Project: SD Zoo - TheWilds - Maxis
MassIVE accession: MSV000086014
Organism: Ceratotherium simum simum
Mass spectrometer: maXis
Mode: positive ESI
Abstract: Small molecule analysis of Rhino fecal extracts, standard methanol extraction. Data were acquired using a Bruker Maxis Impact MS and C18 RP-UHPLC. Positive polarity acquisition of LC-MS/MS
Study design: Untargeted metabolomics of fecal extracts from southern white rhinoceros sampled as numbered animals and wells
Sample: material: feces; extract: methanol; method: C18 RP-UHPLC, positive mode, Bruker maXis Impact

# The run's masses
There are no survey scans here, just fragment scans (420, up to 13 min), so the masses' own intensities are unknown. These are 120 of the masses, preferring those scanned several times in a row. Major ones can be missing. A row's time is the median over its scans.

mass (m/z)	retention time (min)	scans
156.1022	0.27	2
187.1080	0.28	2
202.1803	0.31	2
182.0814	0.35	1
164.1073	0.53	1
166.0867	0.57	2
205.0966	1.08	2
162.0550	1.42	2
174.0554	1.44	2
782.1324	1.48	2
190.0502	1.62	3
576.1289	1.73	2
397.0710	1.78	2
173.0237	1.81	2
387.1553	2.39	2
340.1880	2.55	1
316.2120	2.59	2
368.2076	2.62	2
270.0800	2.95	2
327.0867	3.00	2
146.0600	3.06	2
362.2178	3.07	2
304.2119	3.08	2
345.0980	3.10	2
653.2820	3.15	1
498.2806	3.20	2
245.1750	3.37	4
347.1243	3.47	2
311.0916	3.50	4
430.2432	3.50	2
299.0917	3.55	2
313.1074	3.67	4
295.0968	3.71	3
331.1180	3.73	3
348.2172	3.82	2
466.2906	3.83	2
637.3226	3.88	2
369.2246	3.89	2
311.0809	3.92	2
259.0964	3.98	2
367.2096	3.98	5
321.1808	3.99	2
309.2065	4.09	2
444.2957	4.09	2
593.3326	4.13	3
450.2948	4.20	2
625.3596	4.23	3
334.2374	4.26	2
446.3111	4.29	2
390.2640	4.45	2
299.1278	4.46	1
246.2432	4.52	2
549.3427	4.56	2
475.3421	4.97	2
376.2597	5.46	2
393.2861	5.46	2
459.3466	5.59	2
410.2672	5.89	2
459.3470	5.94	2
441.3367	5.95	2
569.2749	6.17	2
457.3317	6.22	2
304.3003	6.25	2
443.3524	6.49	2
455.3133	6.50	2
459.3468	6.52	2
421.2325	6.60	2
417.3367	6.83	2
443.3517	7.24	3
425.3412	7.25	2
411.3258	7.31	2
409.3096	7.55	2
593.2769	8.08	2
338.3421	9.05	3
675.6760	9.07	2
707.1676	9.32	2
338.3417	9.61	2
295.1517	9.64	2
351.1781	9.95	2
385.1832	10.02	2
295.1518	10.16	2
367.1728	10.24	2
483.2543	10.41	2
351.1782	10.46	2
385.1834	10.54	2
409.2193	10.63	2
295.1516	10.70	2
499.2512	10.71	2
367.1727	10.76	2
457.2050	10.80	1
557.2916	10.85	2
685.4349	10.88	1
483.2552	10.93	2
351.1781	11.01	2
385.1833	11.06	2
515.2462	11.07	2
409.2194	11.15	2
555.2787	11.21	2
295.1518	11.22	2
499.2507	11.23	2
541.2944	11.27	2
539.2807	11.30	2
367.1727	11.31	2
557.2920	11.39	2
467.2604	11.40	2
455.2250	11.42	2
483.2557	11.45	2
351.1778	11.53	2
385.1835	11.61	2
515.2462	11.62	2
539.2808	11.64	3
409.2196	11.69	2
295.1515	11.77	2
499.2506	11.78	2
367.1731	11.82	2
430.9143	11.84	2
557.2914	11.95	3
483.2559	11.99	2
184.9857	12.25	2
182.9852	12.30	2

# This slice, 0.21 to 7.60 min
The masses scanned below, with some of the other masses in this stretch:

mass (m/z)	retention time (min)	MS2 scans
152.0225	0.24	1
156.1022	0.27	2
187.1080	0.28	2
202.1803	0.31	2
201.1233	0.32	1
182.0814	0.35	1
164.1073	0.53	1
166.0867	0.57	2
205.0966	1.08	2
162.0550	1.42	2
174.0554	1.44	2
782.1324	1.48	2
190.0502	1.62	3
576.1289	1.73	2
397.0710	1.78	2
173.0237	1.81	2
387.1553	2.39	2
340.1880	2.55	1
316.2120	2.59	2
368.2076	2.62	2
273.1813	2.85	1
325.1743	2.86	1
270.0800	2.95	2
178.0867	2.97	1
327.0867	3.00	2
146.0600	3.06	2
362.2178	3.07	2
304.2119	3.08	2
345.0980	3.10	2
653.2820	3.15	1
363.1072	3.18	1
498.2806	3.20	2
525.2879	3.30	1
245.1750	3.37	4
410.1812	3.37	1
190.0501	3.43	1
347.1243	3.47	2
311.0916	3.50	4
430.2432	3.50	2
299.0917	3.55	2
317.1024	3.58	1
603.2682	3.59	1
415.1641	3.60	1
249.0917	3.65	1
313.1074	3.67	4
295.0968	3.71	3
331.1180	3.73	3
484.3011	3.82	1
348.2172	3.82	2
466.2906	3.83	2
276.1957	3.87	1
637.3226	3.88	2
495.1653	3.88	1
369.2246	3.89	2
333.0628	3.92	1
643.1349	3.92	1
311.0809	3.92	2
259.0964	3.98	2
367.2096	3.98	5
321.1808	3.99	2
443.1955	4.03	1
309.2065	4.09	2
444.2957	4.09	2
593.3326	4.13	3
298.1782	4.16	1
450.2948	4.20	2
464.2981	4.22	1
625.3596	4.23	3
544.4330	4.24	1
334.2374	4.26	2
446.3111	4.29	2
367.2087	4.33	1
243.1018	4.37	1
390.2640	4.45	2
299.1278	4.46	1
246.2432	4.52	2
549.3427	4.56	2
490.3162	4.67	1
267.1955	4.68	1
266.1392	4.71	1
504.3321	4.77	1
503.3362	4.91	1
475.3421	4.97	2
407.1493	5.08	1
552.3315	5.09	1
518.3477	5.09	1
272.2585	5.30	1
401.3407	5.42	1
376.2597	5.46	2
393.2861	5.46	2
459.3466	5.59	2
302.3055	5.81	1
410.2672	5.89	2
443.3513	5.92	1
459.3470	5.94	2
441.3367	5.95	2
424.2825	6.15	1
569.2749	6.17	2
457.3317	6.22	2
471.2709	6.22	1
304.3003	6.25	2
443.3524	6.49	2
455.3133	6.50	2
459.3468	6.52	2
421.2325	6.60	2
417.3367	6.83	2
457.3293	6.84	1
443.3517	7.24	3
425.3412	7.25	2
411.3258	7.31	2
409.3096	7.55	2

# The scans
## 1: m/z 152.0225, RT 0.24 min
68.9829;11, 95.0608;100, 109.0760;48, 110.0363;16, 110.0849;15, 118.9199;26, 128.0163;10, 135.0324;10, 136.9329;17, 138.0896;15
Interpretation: Unassigned.

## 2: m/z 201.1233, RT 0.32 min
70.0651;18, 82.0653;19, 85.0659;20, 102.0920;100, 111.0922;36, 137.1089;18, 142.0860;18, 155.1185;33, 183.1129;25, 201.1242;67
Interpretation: The ion is C9H17N2O3+. Confidence 0.99.
Annotated peaks:
- m/z 201.1242 precursor
- m/z 183.1129 C9H15N2O2+ loss of H2O
- m/z 155.1185 C8H15N2O+ loss of CH2O2
- m/z 142.0860 C7H12NO2+ loss of C2H5NO
- m/z 111.0922 C6H11N2+ loss of C3H6O3
- m/z 102.0920 C5H12NO+ loss of C4H5NO2
- m/z 85.0659 C5H9O+
- m/z 82.0653 C5H8N+
- m/z 70.0651 C4H8N+

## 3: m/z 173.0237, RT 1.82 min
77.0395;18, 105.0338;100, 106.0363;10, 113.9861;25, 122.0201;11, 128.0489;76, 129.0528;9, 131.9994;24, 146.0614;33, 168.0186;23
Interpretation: Tentative composition C10H5O3+. This ion alone may not settle the call. Much of the strong signal is not assigned to this ion.

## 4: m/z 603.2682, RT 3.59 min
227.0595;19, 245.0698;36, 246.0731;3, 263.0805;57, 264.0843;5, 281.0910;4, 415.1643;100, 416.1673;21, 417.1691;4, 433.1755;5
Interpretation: Formula candidates: C32H40N2NaO8+ 0.17.

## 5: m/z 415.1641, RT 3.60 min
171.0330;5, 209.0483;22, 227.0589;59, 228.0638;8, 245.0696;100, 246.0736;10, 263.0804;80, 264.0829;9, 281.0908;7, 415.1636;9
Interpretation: Formula candidates: C17H27N4O6S+ 0.08.

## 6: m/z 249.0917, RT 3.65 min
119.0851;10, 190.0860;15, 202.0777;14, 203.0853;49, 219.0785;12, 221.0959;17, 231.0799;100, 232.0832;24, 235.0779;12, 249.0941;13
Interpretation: C17H13O2+; most likely C17H12O2 as [M+H]+. No structure assigned. Confidence 0.82.
Annotated peaks:
- m/z 249.0941 precursor
- m/z 231.0799 C17H11O+ loss of H2O
- m/z 221.0959 C16H13O+ loss of CO
- m/z 203.0853 C16H11+ loss of CH2O2
- m/z 202.0777 C16H10+•
Chance of each structure for C17H12O2 [M+H]+:
- 3,3'-spirobi[indene]-4,4'-diol, Oc1cccc2c1C1(C=C2)C=Cc2cccc(O)c21 (0.08)
- 10,12-dihydrobenzo[b]xanthen-9-one, O=C1C=Cc2cc3c(cc2C1)Cc1ccccc1O3 (0.06)
- none of these (0.86)

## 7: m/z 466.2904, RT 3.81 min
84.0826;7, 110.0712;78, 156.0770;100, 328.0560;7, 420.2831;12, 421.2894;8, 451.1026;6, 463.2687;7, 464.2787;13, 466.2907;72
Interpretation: Tentative composition C24H40N3O6+. A better scan would help confirm this. Confidence 0.72.
Annotated peaks:
- m/z 466.2907 precursor
- m/z 156.0770 C6H10N3O2+
- m/z 110.0712 C5H8N3+

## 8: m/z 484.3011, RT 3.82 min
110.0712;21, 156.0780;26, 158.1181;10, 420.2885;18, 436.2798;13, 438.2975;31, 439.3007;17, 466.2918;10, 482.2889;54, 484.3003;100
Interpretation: Tentative composition C24H42N3O7+. This ion alone may not settle the call. Confidence 0.60.
Annotated peaks:
- m/z 484.3003 precursor
- m/z 466.2918 C24H40N3O6+ loss of H2O
- m/z 438.2975 C23H40N3O5+ loss of CH2O2
- m/z 436.2798 C23H38N3O5+ loss of CH4O2
- m/z 420.2885 C23H38N3O4+ loss of CH2O2 + H2O
- m/z 158.1181 C8H16NO2+
- m/z 110.0712 C5H8N3+

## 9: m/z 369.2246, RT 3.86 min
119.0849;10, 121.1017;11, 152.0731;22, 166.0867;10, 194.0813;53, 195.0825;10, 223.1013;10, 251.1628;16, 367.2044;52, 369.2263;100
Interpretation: Tentative composition C18H34NaO6+. A better scan would help confirm this.

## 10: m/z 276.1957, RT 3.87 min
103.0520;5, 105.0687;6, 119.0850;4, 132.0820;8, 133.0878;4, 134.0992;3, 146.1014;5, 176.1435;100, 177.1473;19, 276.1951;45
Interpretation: C17H26NO2+; most likely C17H25NO2 as [M+H]+. No structure assigned. A better scan would help confirm this. Confidence 0.83.
Annotated peaks:
- m/z 276.1951 precursor
- m/z 176.1435 C12H18N+

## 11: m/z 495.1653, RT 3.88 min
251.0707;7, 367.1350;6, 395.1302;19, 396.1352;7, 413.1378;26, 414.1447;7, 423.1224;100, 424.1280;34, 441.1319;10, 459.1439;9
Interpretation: Tentative composition C27H27O9+. Confidence 0.52.
Annotated peaks:
- m/z 459.1439 C27H23O7+ loss of 2 H2O
- m/z 441.1319 C27H21O6+ loss of 3 H2O
- m/z 423.1224 C27H19O5+
- m/z 413.1378 C26H21O5+
- m/z 395.1302 C26H19O4+
- m/z 367.1350 C25H19O3+
- m/z 251.0707 C16H11O3+

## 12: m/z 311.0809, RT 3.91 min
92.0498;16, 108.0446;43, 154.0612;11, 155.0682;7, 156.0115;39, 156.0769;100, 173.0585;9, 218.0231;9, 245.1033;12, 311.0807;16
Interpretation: [M+H]+ of C12H14N4O4S, probably Sulfadimethoxine, COc1cc(NS(=O)(=O)c2ccc(N)cc2)nc(OC)n1. Confidence 0.79. Likely class: Benzene and substituted derivatives.
Annotated peaks:
- m/z 311.0807 precursor
- m/z 245.1033 C12H13N4O2+ loss of H2O2S
- m/z 218.0231 C6H8N3O4S+ (piece *S(=O)(=O)Nc1cc(OC)nc(OC)n1)
- m/z 156.0769 C6H10N3O2+ (piece *Nc1cc(OC)nc(OC)n1)
- m/z 156.0115 C6H6NO2S+ (piece *S(=O)(=O)c1ccc(N)cc1)
- m/z 154.0612 C6H8N3O2+ (piece *Nc1cc(OC)nc(OC)n1)
- m/z 108.0446 C6H6NO+
- m/z 92.0498 C6H6N+ (piece *c1ccc(N)cc1)
Chance of each structure for C12H14N4O4S [M+H]+:
- Sulfadimethoxine, COc1cc(NS(=O)(=O)c2ccc(N)cc2)nc(OC)n1 (0.79)
- sulphamoprine, COc1cc(OC)nc(NS(=O)(=O)c2ccc(N)cc2)n1 (0.09)
- Sulfadoxine, COc1ncnc(NS(=O)(=O)c2ccc(N)cc2)c1OC (0.05)
- none of these (0.07)

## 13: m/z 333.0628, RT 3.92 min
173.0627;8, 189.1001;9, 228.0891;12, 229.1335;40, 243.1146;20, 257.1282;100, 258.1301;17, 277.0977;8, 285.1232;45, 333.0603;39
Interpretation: Elutes with scan 12, and the two masses fit one molecule, C12H14N4O4S, as [M+H]+ there and [M+Na]+ here. So this ion is probably C12H14N4NaO4S+.

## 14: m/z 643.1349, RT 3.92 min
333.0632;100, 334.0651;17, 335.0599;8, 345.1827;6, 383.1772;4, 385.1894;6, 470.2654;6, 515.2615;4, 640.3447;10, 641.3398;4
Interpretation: Appears at about the same time as scan 12, and the two masses fit one molecule, C12H14N4O4S, as [M+H]+ there and [2M+Na]+ here. [2M+Na]+ of C12H14N4O4S, probably Sulfadimethoxine, COc1cc(NS(=O)(=O)c2ccc(N)cc2)nc(OC)n1. Confidence 0.72. Likely class: Benzene and substituted derivatives. This ion alone may not settle the call.

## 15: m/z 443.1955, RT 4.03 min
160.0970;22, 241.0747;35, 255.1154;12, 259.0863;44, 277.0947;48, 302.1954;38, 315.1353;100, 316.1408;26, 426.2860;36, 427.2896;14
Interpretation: No confident match or formula.

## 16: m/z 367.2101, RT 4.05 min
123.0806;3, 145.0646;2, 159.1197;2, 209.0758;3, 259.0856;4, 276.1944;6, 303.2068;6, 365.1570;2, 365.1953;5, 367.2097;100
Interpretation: Unassigned.

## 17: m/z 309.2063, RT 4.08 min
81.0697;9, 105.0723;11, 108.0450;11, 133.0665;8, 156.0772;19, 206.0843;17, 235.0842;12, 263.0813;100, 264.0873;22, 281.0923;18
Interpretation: Tentative composition C18H29O4+. A better scan would help confirm this. Much of the strong signal is not assigned to this ion.

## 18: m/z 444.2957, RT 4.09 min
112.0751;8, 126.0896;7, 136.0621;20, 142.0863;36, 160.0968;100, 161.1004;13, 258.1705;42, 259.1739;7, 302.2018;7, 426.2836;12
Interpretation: No confident match or formula.

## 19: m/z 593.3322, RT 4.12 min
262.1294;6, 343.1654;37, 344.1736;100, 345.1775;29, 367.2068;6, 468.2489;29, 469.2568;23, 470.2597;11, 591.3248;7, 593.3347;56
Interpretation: C33H45N4O6+; most likely C33H44N4O6 as [M+H]+. No structure assigned. Confidence 0.84. Likely class: Tetrapyrroles and derivatives.
Annotated peaks:
- m/z 593.3347 precursor
- m/z 468.2489 C26H34N3O5+
- m/z 367.2068 C27H27O+
- m/z 344.1736 C19H24N2O4+•
- m/z 343.1654 C19H23N2O4+
- m/z 262.1294 C11H20NO6+
Chance of each structure for C33H44N4O6 [M+H]+:
- CCC1=C(C)C(=O)NC1CC1=NC(=Cc2[nH]c(CC3NC(=O)C(CC)C3C)c(C)c2CCC(=O)O)C(CCC(=O)O)=C1C (in silico) (0.12)
- CCC=C(C)C(Cc1[nH]c(C=C2N=C(CC3NC(=O)C(C)=C3CC)C(C)=C2CCC(=O)O)c(CCC(=O)O)c1C)NC=O (0.04)
- none of these (0.84)

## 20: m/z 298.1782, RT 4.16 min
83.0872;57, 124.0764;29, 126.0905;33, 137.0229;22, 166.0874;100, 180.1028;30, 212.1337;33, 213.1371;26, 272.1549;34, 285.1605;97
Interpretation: Low-mass fragments fit 166.0874 C9H12NO2+, 124.0764 C7H10NO+.

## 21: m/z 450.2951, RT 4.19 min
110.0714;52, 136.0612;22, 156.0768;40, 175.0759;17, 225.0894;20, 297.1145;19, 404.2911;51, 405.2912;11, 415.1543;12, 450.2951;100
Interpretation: Tentative composition C24H40N3O5+. Confidence 0.66. Likely class: Carboxylic acids and derivatives.
Annotated peaks:
- m/z 450.2951 precursor
- m/z 404.2911 C23H38N3O3+ loss of CH2O2
- m/z 225.0894 C13H11N3O+•
- m/z 175.0759 C11H11O2+
- m/z 156.0768 C6H10N3O2+
- m/z 136.0612 C4H10NO4+
- m/z 110.0714 C5H8N3+

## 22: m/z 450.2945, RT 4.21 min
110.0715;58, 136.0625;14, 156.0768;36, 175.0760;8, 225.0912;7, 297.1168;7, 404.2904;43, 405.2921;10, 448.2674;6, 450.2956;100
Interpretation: Tentative composition C24H40N3O5+. A better scan would help confirm this. Confidence 0.88.
Annotated peaks:
- m/z 450.2956 precursor
- m/z 404.2904 C23H38N3O3+ loss of CH2O2
- m/z 225.0912 C15H13O2+
- m/z 175.0760 C11H11O2+
- m/z 156.0768 C6H10N3O2+
- m/z 136.0625 C7H8N2O+•
- m/z 110.0715 C5H8N3+

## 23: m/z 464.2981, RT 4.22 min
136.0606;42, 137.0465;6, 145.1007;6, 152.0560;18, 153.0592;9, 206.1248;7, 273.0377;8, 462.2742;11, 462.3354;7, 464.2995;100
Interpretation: Low-mass fragments fit 145.1007 C11H13+.

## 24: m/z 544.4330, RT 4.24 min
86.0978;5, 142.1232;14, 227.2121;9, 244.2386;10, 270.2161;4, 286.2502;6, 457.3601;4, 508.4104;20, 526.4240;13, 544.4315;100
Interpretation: Precursor loses H2O to 526.4240. Formula candidates: C29H58N3O6+ 0.53. Top candidate: [M+H]+ of C29H57N3O6. If C29H58N3O6+: assigned product ions: 526.4240 C29H56N3O5+, 508.4104 C29H54N3O4+, 286.2502 C15H32N3O2+, 244.2386 C13H30N3O+, 227.2121 C13H27N2O+, 142.1232 C8H16NO+.

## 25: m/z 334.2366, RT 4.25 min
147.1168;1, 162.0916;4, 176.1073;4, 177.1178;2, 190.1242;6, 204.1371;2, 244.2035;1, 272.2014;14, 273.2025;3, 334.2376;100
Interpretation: Tentative composition C20H32NO3+. Confidence 0.65.
Annotated peaks:
- m/z 334.2376 precursor
- m/z 272.2014 C18H26NO+ loss of C2H6O2
- m/z 176.1073 C11H14NO+
- m/z 162.0916 C10H12NO+
- m/z 147.1168 C11H15+

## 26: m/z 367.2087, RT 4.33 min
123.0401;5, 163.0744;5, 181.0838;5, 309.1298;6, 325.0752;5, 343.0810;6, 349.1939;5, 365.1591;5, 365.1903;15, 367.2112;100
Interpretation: Tentative composition C18H32NaO6+. This spectrum alone may not be enough to confirm it.

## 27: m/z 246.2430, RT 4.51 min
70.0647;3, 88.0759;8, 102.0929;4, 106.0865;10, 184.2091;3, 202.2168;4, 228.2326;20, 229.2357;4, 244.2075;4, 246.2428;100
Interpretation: C14H32NO2+; most likely C14H31NO2 as [M+H]+. No structure assigned. A better scan would help confirm this. Confidence 0.81.
Annotated peaks:
- m/z 246.2428 precursor
- m/z 228.2326 C14H30NO+ loss of H2O
- m/z 202.2168 C12H28NO+ loss of C2H4O
- m/z 106.0865 C4H12NO2+
- m/z 88.0759 C4H10NO+
- m/z 70.0647 C4H8N+
Chance of each structure for C14H28O2 [M+NH4]+:
- Myristic acid, CCCCCCCCCCCCCC(=O)O (0.16)
- none of these (0.84)

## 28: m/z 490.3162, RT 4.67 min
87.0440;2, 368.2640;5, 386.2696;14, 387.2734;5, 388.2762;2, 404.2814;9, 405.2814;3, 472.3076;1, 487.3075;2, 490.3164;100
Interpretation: Tentative composition C28H44NO6+. Confidence 0.67.
Annotated peaks:
- m/z 472.3076 C28H42NO5+ loss of H2O
- m/z 404.2814 C24H38NO4+ loss of C4H6O2
- m/z 386.2696 C24H36NO3+
- m/z 87.0440 C4H7O2+

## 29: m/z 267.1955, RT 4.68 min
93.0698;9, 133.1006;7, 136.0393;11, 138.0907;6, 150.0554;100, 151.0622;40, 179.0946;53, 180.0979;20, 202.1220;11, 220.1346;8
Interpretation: Tentative composition C16H27O3+. This ion alone may not settle the call. Much of the strong signal is not assigned to this ion.

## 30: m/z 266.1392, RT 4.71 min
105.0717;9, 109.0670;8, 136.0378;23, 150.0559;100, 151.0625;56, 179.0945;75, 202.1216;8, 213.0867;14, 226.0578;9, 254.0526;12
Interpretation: Tentative composition C14H20NO4+. Confidence 0.84.
Annotated peaks:
- m/z 179.0945 C10H13NO2+•
- m/z 151.0625 C8H9NO2+•
- m/z 150.0559 C8H8NO2+

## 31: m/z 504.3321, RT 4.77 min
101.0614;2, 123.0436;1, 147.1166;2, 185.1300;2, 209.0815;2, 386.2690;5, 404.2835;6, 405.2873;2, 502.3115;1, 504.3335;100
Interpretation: Tentative composition C29H46NO6+. A better scan would help confirm this.

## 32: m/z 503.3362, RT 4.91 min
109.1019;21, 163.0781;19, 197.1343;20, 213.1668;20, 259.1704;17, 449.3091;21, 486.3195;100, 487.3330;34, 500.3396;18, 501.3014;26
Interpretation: Tentative composition C30H47O6+.

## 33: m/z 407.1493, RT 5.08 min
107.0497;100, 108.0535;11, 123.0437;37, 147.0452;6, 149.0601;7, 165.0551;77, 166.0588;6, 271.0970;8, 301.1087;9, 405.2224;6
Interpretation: C24H23O6+; most likely C24H22O6 as [M+H]+. No structure assigned. Confidence 0.77.
Annotated peaks:
- m/z 301.1087 C17H17O5+
- m/z 271.0970 C16H15O4+
- m/z 165.0551 C9H9O3+
- m/z 149.0601 C9H9O2+
- m/z 147.0452 C9H7O2+
- m/z 107.0497 C7H7O+

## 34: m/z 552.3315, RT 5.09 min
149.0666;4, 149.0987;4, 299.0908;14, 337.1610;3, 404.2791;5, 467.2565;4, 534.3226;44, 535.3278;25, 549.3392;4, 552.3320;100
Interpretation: Tentative composition C33H46NO6+. Confidence 0.82.
Annotated peaks:
- m/z 552.3320 precursor
- m/z 535.3278 C33H45NO5+•
- m/z 534.3226 C33H44NO5+ loss of H2O
- m/z 467.2565 C32H35O3+
- m/z 404.2791 C24H38NO4+
- m/z 299.0908 C17H15O5+

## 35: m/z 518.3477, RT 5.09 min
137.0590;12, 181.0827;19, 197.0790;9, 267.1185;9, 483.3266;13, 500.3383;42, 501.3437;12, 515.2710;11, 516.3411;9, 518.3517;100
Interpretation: Tentative composition C30H48NO6+.

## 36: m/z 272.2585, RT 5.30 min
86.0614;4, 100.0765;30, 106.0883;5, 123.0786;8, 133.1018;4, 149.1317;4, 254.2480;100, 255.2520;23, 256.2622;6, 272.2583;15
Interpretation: Tentative composition C16H34NO2+. This ion alone may not settle the call. Confidence 0.69.
Annotated peaks:
- m/z 272.2583 precursor
- m/z 254.2480 C16H32NO+ loss of H2O
- m/z 149.1317 C11H17+
- m/z 133.1018 C10H13+
- m/z 100.0765 C5H10NO+

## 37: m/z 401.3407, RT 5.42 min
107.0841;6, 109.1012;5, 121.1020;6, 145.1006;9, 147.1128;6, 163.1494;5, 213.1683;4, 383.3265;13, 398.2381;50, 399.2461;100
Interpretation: Tentative composition C27H45O2+. Much of the strong signal is not assigned to this ion.

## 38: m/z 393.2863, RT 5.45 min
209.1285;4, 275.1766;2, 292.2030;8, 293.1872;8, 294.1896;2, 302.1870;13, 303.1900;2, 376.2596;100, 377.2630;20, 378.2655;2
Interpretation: [M+NH4]+ of C21H33N3O3; best candidate, uncertain: CC(C)(C)C(=O)Nc1cc(NC(=O)C(C)(C)C)cc(NC(=O)C(C)(C)C)c1. Confidence 0.67. Likely class: Benzene and substituted derivatives.
Annotated peaks:
- m/z 376.2596 C21H34N3O3+ loss of NH3
- m/z 302.1870 C19H26O3+•
- m/z 293.1872 C16H25N2O3+
- m/z 292.2030 C16H26N3O2+
- m/z 209.1285 C11H17N2O2+
Chance of each structure for C21H33N3O3 [M+NH4]+:
- CC(C)(C)C(=O)Nc1cc(NC(=O)C(C)(C)C)cc(NC(=O)C(C)(C)C)c1 (0.67)
- N-[3,5-bis(2-methylbutanoylamino)phenyl]-2-methylbutanamide, CCC(C)C(=O)Nc1cc(NC(=O)C(C)CC)cc(NC(=O)C(C)CC)c1 (0.05)
- none of these (0.28)

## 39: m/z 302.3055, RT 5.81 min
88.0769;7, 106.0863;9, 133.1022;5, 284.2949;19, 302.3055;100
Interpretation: C18H40NO2+; most likely C18H39NO2 as [M+H]+. No structure assigned. Confidence 0.89.
Annotated peaks:
- m/z 302.3055 precursor
- m/z 284.2949 C18H38NO+ loss of H2O
- m/z 106.0863 C4H12NO2+
Chance of each structure for C18H39NO2 [M+H]+:
- 2,2'-(Tetradecylimino)diethanol, CCCCCCCCCCCCCCN(CCO)CCO (0.38)
- none of these (0.62)

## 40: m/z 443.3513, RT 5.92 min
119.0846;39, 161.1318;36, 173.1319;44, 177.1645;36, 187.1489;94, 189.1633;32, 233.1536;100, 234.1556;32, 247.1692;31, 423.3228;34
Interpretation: C29H47O3+; most likely C29H46O3 as [M+H]+. No structure assigned. Confidence 0.78.
Annotated peaks:
- m/z 247.1692 C16H23O2+
- m/z 233.1536 C15H21O2+
- m/z 189.1633 C14H21+
- m/z 187.1489 C14H19+
- m/z 177.1645 C13H21+
- m/z 173.1319 C13H17+
- m/z 161.1318 C12H17+

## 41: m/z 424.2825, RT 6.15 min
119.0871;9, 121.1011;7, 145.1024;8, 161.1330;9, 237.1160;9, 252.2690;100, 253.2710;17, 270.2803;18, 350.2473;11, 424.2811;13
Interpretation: Tentative composition C20H43NO6P+. A better scan would help confirm this. Confidence 0.78.
Annotated peaks:
- m/z 424.2811 precursor
- m/z 350.2473 C17H37NO4P+ loss of C3H6O2
- m/z 270.2803 C17H36NO+
- m/z 252.2690 C17H34N+
- m/z 161.1330 C12H17+
- m/z 145.1024 C11H13+
- m/z 121.1011 C9H13+

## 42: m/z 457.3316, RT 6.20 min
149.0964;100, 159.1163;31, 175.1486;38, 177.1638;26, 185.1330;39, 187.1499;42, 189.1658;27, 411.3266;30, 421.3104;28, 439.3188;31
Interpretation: C29H45O4+; most likely C29H44O4 as [M+H]+. No structure assigned. Confidence 0.85.
Annotated peaks:
- m/z 421.3104 C29H41O2+ loss of 2 H2O
- m/z 411.3266 C28H43O2+ loss of CH2O2
- m/z 185.1330 C14H17+
- m/z 177.1638 C13H21+
- m/z 175.1486 C13H19+
- m/z 159.1163 C12H15+
- m/z 149.0964 C10H13O+
Chance of each structure for C29H44O4 [M+H]+:
- 30-Norhederagenin, C=C1CCC2(C(=O)O)CCC3(C)C(=CCC4C5(C)CCC(O)C(C)(CO)C5CCC43C)C2C1 (0.11)
- CC(C)=CCCC1=C2C(CC3(C)C2CC(O)C2C4(C)CCC(O)C(C)C4CCC23C)OC1=O (0.04)
- none of these (0.85)

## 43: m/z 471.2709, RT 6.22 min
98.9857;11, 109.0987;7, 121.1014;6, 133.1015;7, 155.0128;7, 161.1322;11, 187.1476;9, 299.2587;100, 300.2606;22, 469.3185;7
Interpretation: Probably LPG 15:0, C21H43O9P, as [M+H]+. Confidence 0.74.
Annotated peaks:
- m/z 299.2587 C18H35O3+
- m/z 187.1476 C14H19+
- m/z 161.1322 C12H17+
- m/z 133.1015 C10H13+
- m/z 121.1014 C9H13+

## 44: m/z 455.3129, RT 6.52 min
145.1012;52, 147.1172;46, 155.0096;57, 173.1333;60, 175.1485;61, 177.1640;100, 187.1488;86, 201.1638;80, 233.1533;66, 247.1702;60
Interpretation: Tentative composition C27H44NaO4+. A better scan would help confirm this. Confidence 0.67.
Annotated peaks:
- m/z 247.1702 C16H23O2+
- m/z 233.1533 C15H21O2+
- m/z 201.1638 C15H21+
- m/z 187.1488 C14H19+
- m/z 177.1640 C13H21+
- m/z 175.1485 C13H19+
- m/z 173.1333 C13H17+
- m/z 147.1172 C11H15+
- m/z 145.1012 C11H13+
Chance of each structure for C27H44O4 [M+Na]+:
- Calcitetrol, C=C1C(=CC=C2CCCC3(C)C2CCC3C(C)CCC(O)C(C)(C)O)CC(O)CC1O (0.14)
- none of these (0.86)

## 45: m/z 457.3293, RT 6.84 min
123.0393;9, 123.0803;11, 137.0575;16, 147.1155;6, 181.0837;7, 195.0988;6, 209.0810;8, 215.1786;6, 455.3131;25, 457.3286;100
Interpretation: Tentative composition C27H46NaO4+. A better scan would help confirm this.

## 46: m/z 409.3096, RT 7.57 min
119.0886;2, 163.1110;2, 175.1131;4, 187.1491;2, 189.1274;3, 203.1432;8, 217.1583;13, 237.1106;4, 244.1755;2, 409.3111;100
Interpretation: Tentative composition C28H41O2+. Confidence 0.63.
Annotated peaks:
- m/z 409.3111 precursor
- m/z 217.1583 C15H21O+
- m/z 203.1432 C14H19O+
- m/z 189.1274 C13H17O+
- m/z 187.1491 C14H19+
- m/z 163.1110 C11H15O+
Chance of each structure for C28H40O2 [M+H]+:
- CC1CC(=O)CC2(C)C1CCC1(C)C2CC=C2C3=C(CCC(C)(C)C3=O)CCC21C (0.32)
- none of these (0.68)

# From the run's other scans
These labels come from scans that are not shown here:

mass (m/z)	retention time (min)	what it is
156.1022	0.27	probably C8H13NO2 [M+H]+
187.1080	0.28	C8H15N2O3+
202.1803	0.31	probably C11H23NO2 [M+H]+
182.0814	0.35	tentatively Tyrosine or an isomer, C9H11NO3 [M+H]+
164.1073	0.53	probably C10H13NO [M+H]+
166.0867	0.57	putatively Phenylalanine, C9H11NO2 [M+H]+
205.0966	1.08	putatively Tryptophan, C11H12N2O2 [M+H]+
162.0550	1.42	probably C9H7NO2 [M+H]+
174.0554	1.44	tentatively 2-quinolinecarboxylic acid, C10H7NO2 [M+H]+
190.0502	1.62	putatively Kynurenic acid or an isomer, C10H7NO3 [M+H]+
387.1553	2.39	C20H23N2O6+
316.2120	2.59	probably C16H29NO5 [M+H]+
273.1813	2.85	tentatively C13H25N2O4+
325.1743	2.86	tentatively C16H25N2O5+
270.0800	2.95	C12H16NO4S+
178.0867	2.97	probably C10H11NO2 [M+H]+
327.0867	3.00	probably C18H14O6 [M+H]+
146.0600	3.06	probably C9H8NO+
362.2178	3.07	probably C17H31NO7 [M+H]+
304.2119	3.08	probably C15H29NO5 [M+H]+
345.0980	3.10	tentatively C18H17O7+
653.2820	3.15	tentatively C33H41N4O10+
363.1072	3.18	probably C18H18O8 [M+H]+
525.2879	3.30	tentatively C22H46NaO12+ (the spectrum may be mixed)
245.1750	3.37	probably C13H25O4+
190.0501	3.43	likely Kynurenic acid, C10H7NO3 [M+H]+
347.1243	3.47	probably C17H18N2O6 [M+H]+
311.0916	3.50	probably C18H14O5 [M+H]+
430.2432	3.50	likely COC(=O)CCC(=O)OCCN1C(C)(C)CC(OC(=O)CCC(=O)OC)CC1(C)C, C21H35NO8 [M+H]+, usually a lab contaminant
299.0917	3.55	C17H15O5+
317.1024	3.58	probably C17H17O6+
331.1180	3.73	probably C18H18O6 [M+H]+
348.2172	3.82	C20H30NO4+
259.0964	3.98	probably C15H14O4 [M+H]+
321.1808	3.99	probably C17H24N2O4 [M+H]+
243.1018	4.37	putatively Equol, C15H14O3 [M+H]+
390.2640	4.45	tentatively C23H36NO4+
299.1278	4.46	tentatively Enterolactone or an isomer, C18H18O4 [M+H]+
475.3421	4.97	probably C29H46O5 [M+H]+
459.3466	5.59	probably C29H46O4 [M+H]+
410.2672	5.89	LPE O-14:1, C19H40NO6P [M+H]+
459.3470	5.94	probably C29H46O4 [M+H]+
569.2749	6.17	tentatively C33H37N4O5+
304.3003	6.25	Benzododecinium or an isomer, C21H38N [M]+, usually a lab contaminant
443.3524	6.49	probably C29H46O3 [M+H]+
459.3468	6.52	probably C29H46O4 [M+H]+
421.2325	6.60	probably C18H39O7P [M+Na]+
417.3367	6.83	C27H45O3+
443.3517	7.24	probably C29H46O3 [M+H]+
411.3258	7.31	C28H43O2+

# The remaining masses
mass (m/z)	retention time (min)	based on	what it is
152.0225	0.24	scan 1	unknown
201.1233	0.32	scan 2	C9H17N2O3+
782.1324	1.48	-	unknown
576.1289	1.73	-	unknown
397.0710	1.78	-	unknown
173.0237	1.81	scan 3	tentatively C10H5O3+ (the spectrum may be mixed)
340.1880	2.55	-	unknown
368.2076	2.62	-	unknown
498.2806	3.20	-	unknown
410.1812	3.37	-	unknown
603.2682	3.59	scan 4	unknown
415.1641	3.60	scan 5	unknown
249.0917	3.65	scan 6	probably C17H12O2 [M+H]+
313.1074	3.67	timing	probably [M+H-H2O]+ of the molecule that gives 331.1180 (C18H18O6)
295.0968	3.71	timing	probably [M+H-2H2O]+ of the molecule that gives 331.1180 (C18H18O6)
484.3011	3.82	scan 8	tentatively C24H42N3O7+
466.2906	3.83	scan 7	tentatively C24H40N3O6+
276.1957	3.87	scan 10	probably C17H25NO2 [M+H]+
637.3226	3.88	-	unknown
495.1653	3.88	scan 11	tentatively C27H27O9+
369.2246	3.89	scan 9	tentatively C18H34NaO6+
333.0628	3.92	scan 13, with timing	probably [M+Na]+ of the molecule that gives 311.0809 (likely Sulfadimethoxine), often an added standard
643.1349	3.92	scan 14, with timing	probably [2M+Na]+ of the molecule that gives 311.0809 (likely Sulfadimethoxine), often an added standard
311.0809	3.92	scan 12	likely Sulfadimethoxine, C12H14N4O4S [M+H]+, often an added standard
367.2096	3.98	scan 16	unknown
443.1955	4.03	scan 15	unknown
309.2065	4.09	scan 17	tentatively C18H29O4+ (the spectrum may be mixed)
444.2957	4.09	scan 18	unknown
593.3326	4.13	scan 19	probably C33H44N4O6 [M+H]+
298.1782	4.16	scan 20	unknown
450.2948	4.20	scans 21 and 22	tentatively C24H40N3O5+
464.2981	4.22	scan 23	unknown
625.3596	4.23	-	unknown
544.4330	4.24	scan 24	unknown
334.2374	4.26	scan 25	tentatively C20H32NO3+
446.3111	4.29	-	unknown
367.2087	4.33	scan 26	tentatively C18H32NaO6+
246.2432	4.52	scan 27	probably C14H31NO2 [M+H]+
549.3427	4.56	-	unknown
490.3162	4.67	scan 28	tentatively C28H44NO6+
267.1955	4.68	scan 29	tentatively C16H27O3+ (the spectrum may be mixed)
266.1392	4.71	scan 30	tentatively C14H20NO4+
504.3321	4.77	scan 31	tentatively C29H46NO6+
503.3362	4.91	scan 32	tentatively C30H47O6+
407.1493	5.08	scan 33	probably C24H22O6 [M+H]+
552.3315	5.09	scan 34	tentatively C33H46NO6+
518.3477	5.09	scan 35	tentatively C30H48NO6+
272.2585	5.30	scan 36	tentatively C16H34NO2+
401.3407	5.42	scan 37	tentatively C27H45O2+ (the spectrum may be mixed)
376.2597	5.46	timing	probably [M+H]+ of the molecule that gives 393.2861 (C21H33N3O3), usually a lab contaminant
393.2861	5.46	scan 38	tentatively CC(C)(C)C(=O)Nc1cc(NC(=O)C(C)(C)C)cc(NC(=O)C(C)(C)C)c1, C21H33N3O3 [M+NH4]+, usually a lab contaminant
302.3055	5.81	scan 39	probably C18H39NO2 [M+H]+
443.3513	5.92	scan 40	probably C29H46O3 [M+H]+
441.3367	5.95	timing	probably [M+H-H2O]+ of the molecule that gives 459.3470 (C29H46O4)
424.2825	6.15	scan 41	tentatively C20H43NO6P+
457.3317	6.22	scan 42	probably C29H44O4 [M+H]+
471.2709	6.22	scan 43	likely LPG 15:0, C21H43O9P [M+H]+
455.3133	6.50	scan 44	tentatively C27H44NaO4+
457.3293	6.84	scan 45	tentatively C27H46NaO4+
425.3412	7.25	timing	probably [M+H-H2O]+ of the molecule that gives 443.3517 (C29H46O3)
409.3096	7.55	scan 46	tentatively C28H41O2+

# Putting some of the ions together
- At 3.73 min, 3 masses probably come from one molecule, C18H18O6: 331.1180 [M+H]+, 313.1074 [M+H-H2O]+ and 295.0968 [M+H-2H2O]+.
- At 3.92 min, 3 masses probably come from one molecule, likely Sulfadimethoxine (C12H14N4O4S), often an added standard: 311.0809 [M+H]+, 333.0628 [M+Na]+ and 643.1349 [2M+Na]+.
- At 5.46 min, 2 masses probably come from one molecule, tentatively CC(C)(C)C(=O)Nc1cc(NC(=O)C(C)(C)C)cc(NC(=O)C(C)(C)C)c1 (C21H33N3O3), usually a lab contaminant: 393.2861 [M+NH4]+ and 376.2597 [M+H]+.
- At 5.94 min, 2 masses probably come from one molecule, C29H46O4: 459.3470 [M+H]+ and 441.3367 [M+H-H2O]+.
- At 7.24 min, 2 masses probably come from one molecule, C29H46O3: 443.3517 [M+H]+ and 425.3412 [M+H-H2O]+.